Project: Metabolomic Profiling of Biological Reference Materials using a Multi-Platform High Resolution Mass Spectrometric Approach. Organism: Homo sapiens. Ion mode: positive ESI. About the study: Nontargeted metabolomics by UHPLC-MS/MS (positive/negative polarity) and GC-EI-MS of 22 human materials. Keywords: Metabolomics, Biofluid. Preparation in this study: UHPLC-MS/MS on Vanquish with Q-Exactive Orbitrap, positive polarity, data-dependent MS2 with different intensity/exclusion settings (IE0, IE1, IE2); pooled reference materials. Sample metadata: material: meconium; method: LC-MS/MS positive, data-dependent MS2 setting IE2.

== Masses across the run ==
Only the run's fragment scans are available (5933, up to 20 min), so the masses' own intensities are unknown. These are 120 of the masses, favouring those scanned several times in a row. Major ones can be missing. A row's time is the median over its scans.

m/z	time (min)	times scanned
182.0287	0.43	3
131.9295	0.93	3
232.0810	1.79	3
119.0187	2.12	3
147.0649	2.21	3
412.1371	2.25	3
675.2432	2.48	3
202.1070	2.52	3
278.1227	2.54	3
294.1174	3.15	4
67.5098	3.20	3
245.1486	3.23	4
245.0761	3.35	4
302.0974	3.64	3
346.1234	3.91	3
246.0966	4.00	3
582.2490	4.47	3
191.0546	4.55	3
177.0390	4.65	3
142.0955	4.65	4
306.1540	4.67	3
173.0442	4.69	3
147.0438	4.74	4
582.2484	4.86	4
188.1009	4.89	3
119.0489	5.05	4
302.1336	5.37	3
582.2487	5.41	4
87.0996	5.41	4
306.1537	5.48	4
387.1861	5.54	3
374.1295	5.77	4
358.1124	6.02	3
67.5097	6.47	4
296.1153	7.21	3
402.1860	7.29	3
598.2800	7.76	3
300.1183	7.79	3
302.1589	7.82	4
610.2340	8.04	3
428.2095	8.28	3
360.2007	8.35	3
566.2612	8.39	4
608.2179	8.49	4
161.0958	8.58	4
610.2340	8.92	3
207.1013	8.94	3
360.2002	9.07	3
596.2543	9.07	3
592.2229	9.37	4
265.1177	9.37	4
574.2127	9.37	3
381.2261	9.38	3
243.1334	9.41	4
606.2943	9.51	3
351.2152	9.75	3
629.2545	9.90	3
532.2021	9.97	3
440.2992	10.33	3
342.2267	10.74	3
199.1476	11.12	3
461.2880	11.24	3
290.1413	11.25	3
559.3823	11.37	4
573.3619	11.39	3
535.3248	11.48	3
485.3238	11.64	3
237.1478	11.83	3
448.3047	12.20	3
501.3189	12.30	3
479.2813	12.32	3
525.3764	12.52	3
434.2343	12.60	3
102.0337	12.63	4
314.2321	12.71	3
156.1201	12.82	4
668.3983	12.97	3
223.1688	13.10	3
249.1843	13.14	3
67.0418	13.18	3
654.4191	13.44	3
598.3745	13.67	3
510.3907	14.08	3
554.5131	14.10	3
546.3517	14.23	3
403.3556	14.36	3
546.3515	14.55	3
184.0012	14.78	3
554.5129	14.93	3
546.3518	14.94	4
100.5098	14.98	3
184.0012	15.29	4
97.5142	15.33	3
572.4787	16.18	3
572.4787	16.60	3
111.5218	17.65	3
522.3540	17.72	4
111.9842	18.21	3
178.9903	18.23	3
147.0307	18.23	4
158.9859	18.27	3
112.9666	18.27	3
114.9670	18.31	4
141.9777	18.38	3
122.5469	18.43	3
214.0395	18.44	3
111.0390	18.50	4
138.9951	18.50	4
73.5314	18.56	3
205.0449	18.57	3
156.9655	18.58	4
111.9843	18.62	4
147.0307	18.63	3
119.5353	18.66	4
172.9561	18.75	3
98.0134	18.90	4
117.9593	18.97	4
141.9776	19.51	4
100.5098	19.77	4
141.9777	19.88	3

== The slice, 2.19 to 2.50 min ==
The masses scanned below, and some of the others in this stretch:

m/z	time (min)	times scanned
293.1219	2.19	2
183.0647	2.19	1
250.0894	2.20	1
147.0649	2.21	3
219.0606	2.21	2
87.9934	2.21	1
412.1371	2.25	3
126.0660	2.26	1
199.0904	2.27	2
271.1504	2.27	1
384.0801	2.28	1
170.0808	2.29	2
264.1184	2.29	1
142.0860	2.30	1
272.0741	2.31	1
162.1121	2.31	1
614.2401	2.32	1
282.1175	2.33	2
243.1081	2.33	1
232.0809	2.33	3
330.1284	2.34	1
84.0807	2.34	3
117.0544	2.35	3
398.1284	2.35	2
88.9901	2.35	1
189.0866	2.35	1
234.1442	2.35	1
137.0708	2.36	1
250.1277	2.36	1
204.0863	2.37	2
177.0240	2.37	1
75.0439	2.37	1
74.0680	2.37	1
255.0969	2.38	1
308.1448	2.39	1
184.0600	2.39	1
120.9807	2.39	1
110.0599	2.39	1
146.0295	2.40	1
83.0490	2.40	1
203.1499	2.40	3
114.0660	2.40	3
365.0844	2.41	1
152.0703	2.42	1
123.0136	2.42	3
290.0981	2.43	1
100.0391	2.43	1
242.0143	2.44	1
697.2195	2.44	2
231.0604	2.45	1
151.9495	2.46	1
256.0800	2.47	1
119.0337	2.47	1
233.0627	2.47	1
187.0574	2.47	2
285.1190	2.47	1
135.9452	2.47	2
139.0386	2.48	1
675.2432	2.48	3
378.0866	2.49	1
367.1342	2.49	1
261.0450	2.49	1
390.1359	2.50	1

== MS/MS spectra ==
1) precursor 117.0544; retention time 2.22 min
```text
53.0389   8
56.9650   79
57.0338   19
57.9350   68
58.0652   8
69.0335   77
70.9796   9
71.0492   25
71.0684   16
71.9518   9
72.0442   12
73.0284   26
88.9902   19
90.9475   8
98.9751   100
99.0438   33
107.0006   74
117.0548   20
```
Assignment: C5H9O3+; most likely C5H8O3 as [M+H]+. No structure assigned.

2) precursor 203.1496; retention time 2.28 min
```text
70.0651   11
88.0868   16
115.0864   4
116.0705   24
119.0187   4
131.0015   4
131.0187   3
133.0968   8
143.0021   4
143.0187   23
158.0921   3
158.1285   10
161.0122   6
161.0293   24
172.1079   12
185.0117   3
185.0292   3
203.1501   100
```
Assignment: The ion is C8H19N4O2+. Likely class: Carboxylic acids and derivatives.
Fragment ions:
70.0651 = C4H8N+
88.0868 = C3H10N3+
115.0864 = C5H11N2O+ loss of C3H8N2O
116.0705 = C5H10NO2+ loss of C3H9N3
133.0968 = C5H13N2O2+ loss of C3H6N2
158.0921 = C6H12N3O2+ loss of C2H7N
158.1285 = C7H16N3O+ loss of CH3NO
172.1079 = C7H14N3O2+ loss of CH5N
203.1501 = C8H19N4O2+ precursor

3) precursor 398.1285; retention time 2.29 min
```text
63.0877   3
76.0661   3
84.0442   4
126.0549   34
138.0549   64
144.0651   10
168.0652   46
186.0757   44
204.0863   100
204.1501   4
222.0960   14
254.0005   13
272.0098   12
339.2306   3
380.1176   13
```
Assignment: Tentatively beta-GlcpA-(1->3)-GalpNAc, CC(=O)NC1C(O)OC(CO)C(O)C1OC1OC(C(=O)O)C(O)C(O)C1O or a related isomer (C14H23NO12, [M+H]+). Likely class: Organooxygen compounds.
Fragment ions:
84.0442 = C4H6NO+
126.0549 = C6H8NO2+
138.0549 = C7H8NO2+
144.0651 = C6H10NO3+
168.0652 = C8H10NO3+
186.0757 = C8H12NO4+
204.0863 = C8H14NO5+
222.0960 = C8H16NO6+
380.1176 = C14H22NO11+ loss of H2O

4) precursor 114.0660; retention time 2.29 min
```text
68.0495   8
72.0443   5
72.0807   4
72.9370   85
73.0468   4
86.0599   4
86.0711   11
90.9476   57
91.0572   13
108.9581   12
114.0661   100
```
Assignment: The ion is C4H8N3O+. This scan alone may not settle the call.

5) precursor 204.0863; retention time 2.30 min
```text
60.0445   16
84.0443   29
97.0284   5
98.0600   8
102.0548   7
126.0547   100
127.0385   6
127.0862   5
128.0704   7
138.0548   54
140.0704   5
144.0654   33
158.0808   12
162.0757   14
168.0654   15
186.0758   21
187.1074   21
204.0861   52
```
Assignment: [M+H-H2O]+ of C8H15NO6; probably N-acetylglucosamine, CC(=O)NC1C(O)OC(CO)C(O)C1O or a near isomer. Likely class: Organooxygen compounds.
Structure candidates for C8H15NO6 [M+H-H2O]+, most likely first:
N-acetylglucosamine, CC(=O)NC1C(O)OC(CO)C(O)C1O 0.22
N-Acetyl-D-Mannosamine, CC(=O)NC(C=O)C(O)C(O)C(O)CO 0.05
none of these 0.73
Fragment ions:
60.0445 = C2H6NO+
84.0443 = C4H6NO+
97.0284 = C5H5O2+
98.0600 = C5H8NO+
102.0548 = C4H8NO2+
126.0547 = C6H8NO2+ loss of C2H6O3
127.0385 = C6H7O3+ loss of C2H7NO2
128.0704 = C6H10NO2+ loss of C2H4O3
138.0548 = C7H8NO2+
140.0704 = C7H10NO2+ loss of CH2O2 + H2O
144.0654 = C6H10NO3+ loss of C2H4O2
158.0808 = C7H12NO3+ loss of CH2O2
162.0757 = C6H12NO4+ loss of C2H2O
168.0654 = C8H10NO3+ loss of 2 H2O
186.0758 = C8H12NO4+ loss of H2O
204.0861 = C8H14NO5+ precursor

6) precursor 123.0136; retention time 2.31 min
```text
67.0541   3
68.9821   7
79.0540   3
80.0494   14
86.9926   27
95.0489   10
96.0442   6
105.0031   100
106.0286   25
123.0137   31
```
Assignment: Losses from the precursor: H2O to 105.0031, 2 H2O to 86.9926.

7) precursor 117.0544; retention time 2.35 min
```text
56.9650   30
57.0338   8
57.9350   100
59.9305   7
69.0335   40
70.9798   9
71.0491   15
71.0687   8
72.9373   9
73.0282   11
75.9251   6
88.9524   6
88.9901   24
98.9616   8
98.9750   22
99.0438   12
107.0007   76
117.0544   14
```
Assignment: C5H9O3+; most likely C5H8O3 as [M+H]+. No structure assigned.

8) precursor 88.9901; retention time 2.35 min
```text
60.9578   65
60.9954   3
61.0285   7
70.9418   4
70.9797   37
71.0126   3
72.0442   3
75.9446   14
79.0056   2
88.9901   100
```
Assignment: Likely inorganic or metal-containing ion.

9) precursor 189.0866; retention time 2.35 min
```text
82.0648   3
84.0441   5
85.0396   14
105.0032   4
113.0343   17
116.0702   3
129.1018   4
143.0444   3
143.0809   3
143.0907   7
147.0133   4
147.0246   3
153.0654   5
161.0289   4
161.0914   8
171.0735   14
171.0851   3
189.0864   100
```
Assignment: C7H13N2O4+; most likely C7H12N2O4 as [M+H]+. No structure assigned.
Fragment ions:
82.0648 = C5H8N+
84.0441 = C4H6NO+
85.0396 = C3H5N2O+
113.0343 = C4H5N2O2+ loss of C3H8O2
116.0702 = C5H10NO2+ loss of C2H3NO2
143.0444 = C5H7N2O3+ loss of C2H6O
143.0809 = C6H11N2O2+ loss of CH2O2
153.0654 = C7H9N2O2+ loss of 2 H2O
161.0914 = C6H13N2O3+ loss of CO
189.0864 = C7H13N2O4+ precursor

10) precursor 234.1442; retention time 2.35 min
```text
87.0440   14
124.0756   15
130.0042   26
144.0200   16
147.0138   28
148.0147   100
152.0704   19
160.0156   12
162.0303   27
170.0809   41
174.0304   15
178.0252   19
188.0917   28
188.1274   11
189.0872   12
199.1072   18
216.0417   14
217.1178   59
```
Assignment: The ion is C9H20N3O4+. This scan alone may not settle the call.

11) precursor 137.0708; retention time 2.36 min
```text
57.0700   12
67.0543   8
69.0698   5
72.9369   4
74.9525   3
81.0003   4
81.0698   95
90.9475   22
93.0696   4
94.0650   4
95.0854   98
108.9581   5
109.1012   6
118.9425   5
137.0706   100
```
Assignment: The ion is C7H9N2O+.

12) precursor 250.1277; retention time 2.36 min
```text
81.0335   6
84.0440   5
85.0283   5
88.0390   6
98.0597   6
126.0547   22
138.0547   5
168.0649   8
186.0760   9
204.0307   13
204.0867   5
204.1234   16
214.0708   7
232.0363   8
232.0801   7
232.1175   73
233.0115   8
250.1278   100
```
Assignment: C10H20NO6+; most likely C10H19NO6 as [M+H]+. No structure assigned.
Structure candidates for C10H19NO6 [M+H]+, most likely first:
O=C(O)C1CCCN1CC(O)C(O)C(O)CO 0.07
CCCC(=O)NC1C(O)OC(CO)C(O)C1O 0.03
none of these 0.90
Fragment ions:
81.0335 = C5H5O+
84.0440 = C4H6NO+
85.0283 = C4H5O2+
88.0390 = C3H6NO2+
98.0597 = C5H8NO+
126.0547 = C6H8NO2+
138.0547 = C7H8NO2+
168.0649 = C8H10NO3+
186.0760 = C8H12NO4+
204.0867 = C8H14NO5+ loss of C2H6O
204.1234 = C9H18NO4+ loss of CH2O2
232.1175 = C10H18NO5+ loss of H2O
250.1278 = C10H20NO6+ precursor

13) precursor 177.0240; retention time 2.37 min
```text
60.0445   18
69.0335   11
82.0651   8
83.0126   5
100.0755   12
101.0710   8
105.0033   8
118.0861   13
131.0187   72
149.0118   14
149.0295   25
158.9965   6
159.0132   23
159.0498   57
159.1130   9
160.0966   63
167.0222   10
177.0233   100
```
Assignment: Losses from the precursor: H2O to 159.0132, CO to 149.0295, CH2O2 to 131.0187.

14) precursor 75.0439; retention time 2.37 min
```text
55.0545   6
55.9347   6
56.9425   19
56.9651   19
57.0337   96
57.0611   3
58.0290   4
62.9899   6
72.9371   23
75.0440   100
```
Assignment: C3H7O2+; most likely C3H6O2 as [M+H]+. No structure assigned.
Fragment ions:
57.0337 = C3H5O+ loss of H2O
75.0440 = C3H7O2+ precursor

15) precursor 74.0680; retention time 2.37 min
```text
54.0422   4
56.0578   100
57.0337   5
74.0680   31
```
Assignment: The ion is C4H9O+. What was isolated is the M+1 isotope of that ion.

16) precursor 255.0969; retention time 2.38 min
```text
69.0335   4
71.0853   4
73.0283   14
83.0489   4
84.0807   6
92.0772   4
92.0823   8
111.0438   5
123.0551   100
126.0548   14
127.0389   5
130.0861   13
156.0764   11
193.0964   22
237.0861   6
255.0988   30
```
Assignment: The ion is C11H15N2O5+. Likely class: Organooxygen compounds.
Fragment ions:
73.0283 = C3H5O2+
83.0489 = C5H7O+
84.0807 = C5H10N+
111.0438 = C6H7O2+
123.0551 = C6H7N2O+
126.0548 = C6H8NO2+
127.0389 = C6H7O3+
130.0861 = C6H12NO2+
193.0964 = C10H13N2O2+ loss of CH2O3
237.0861 = C11H13N2O4+ loss of H2O
255.0988 = C11H15N2O5+ precursor

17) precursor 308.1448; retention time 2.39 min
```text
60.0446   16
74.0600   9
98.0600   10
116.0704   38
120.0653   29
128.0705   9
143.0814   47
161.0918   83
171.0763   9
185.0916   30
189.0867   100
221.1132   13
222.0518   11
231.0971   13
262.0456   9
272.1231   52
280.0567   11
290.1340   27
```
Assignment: Tentatively Ser-Thr-Thr, CC(O)C(NC(=O)C(NC(=O)C(N)CO)C(C)O)C(=O)O or a related isomer (C11H21N3O7, [M+H]+). Likely class: Polypeptides.
Fragment ions:
60.0446 = C2H6NO+
74.0600 = C3H8NO+
98.0600 = C5H8NO+
116.0704 = C5H10NO2+
120.0653 = C4H10NO3+
128.0705 = C6H10NO2+
143.0814 = C6H11N2O2+
161.0918 = C6H13N2O3+
171.0763 = C7H11N2O3+
185.0916 = C8H13N2O3+
189.0867 = C7H13N2O4+
221.1132 = C8H17N2O5+ loss of C3H5NO2
231.0971 = C9H15N2O5+ loss of C2H7NO2
272.1231 = C11H18N3O5+ loss of 2 H2O
290.1340 = C11H20N3O6+ loss of H2O

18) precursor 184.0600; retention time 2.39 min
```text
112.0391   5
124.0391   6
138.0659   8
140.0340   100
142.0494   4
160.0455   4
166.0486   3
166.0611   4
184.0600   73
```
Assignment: Best ion formula, uncertain: C8H10NO4+. This ion alone may not settle the call.
Fragment ions:
112.0391 = C5H6NO2+ loss of C3H4O2
124.0391 = C6H6NO2+ loss of C2H4O2
140.0340 = C6H6NO3+ loss of C2H4O
142.0494 = C6H8NO3+ loss of C2H2O
184.0600 = C8H10NO4+ precursor

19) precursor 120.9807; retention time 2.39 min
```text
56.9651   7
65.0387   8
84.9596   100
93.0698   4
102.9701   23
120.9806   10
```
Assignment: Likely inorganic or metal-containing ion.

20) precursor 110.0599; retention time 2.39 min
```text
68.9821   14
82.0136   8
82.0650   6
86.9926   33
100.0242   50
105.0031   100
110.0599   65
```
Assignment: The ion is C6H8NO+. This scan alone may not settle the call. Some main peaks are unassigned, so the spectrum may be mixed.

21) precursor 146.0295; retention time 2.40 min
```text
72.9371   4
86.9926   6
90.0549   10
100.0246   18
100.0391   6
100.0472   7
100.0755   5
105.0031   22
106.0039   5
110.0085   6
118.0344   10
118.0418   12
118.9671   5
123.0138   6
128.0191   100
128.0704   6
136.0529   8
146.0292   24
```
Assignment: Losses from the precursor: H2O to 128.0191, CO to 118.0344, CH2O2 to 100.0246.

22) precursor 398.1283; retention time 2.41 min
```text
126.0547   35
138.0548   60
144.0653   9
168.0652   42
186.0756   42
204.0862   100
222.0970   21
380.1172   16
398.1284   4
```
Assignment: Tentatively beta-GlcpA-(1->3)-GalpNAc, CC(=O)NC1C(O)OC(CO)C(O)C1OC1OC(C(=O)O)C(O)C(O)C1O or a related isomer (C14H23NO12, [M+H]+). Likely class: Organooxygen compounds.
Fragment ions:
126.0547 = C6H8NO2+
138.0548 = C7H8NO2+
144.0653 = C6H10NO3+
168.0652 = C8H10NO3+
186.0756 = C8H12NO4+
204.0862 = C8H14NO5+
222.0970 = C8H16NO6+
380.1172 = C14H22NO11+ loss of H2O
398.1284 = C14H24NO12+ precursor

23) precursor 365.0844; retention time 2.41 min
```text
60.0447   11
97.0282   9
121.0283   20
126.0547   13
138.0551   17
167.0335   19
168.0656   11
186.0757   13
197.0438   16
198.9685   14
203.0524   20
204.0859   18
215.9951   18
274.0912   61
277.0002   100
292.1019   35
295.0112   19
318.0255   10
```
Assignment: By mass alone: 168.0656 C8H10NO3+, 138.0551 C7H8NO2+, 126.0547 C6H8NO2+, 97.0282 C5H5O2+, 60.0447 C2H6NO+.

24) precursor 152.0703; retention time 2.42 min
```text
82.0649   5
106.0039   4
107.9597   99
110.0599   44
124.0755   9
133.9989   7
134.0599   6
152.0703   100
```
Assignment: The ion is C8H10NO2+. This scan alone may not settle the call.

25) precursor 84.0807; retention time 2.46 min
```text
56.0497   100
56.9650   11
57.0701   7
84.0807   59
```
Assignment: The ion is C5H10N+.
Fragment ions:
56.0497 = C3H6N+ loss of C2H4
57.0701 = C4H9+ loss of HCN
84.0807 = C5H10N+ precursor

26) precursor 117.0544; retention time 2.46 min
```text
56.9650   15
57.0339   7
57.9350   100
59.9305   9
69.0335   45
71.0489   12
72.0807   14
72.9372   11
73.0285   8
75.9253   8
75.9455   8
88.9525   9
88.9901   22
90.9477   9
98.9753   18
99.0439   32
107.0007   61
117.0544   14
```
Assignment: C5H9O3+; most likely C5H8O3 as [M+H]+. No structure assigned.

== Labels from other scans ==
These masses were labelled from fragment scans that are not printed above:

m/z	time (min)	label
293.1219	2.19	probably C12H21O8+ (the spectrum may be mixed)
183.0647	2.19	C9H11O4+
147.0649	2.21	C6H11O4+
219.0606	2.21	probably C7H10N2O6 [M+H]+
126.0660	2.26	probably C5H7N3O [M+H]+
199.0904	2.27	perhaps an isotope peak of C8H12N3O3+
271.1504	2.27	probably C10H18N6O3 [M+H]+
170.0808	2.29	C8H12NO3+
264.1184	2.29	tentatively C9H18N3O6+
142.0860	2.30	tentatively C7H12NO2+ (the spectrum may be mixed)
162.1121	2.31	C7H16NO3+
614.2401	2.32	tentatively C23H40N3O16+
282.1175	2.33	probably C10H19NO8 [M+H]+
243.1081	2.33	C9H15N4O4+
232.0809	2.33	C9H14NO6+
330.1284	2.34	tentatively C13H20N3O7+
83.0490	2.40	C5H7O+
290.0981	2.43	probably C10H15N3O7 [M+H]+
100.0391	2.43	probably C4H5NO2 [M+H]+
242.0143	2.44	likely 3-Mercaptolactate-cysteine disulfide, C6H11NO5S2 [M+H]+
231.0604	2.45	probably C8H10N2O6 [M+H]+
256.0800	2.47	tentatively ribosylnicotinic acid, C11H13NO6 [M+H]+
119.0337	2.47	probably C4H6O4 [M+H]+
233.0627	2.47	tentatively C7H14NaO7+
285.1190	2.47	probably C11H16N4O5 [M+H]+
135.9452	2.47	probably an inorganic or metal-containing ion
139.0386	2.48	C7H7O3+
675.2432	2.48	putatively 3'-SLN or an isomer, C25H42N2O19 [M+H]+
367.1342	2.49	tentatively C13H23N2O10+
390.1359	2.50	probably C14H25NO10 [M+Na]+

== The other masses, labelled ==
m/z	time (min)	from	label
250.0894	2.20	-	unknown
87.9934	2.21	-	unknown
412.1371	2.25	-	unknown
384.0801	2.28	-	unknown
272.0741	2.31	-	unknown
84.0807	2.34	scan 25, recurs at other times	C5H10N+ (perhaps background, or a peak's tail)
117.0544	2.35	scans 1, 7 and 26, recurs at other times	probably C5H8O3 [M+H]+ (perhaps background, or a peak's tail)
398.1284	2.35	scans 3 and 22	tentatively beta-GlcpA-(1->3)-GalpNAc or an isomer, C14H23NO12 [M+H]+
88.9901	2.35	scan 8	probably an inorganic or metal-containing ion
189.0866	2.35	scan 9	probably C7H12N2O4 [M+H]+
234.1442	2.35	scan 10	probably C9H20N3O4+
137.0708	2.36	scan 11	probably C7H9N2O+
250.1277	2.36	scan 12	probably C10H19NO6 [M+H]+
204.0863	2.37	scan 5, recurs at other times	likely N-acetylglucosamine or an isomer, C8H15NO6 [M+H-H2O]+ (perhaps background, or a peak's tail)
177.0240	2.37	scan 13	unknown
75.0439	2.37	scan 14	probably C3H6O2 [M+H]+
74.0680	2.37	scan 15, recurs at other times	perhaps an isotope peak of C4H9O+ (perhaps background, or a peak's tail)
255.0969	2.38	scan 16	C11H15N2O5+
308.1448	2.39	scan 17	tentatively Ser-Thr-Thr or an isomer, C11H21N3O7 [M+H]+
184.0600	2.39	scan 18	tentatively C8H10NO4+
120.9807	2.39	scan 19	probably an inorganic or metal-containing ion
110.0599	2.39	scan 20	probably C6H8NO+ (the spectrum may be mixed)
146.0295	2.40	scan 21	unknown
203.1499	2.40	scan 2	C8H19N4O2+
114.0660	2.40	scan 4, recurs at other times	probably C4H8N3O+ (perhaps background, or a peak's tail)
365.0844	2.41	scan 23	unknown
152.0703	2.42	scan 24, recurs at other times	probably C8H10NO2+ (perhaps background, or a peak's tail)
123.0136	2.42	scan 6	unknown
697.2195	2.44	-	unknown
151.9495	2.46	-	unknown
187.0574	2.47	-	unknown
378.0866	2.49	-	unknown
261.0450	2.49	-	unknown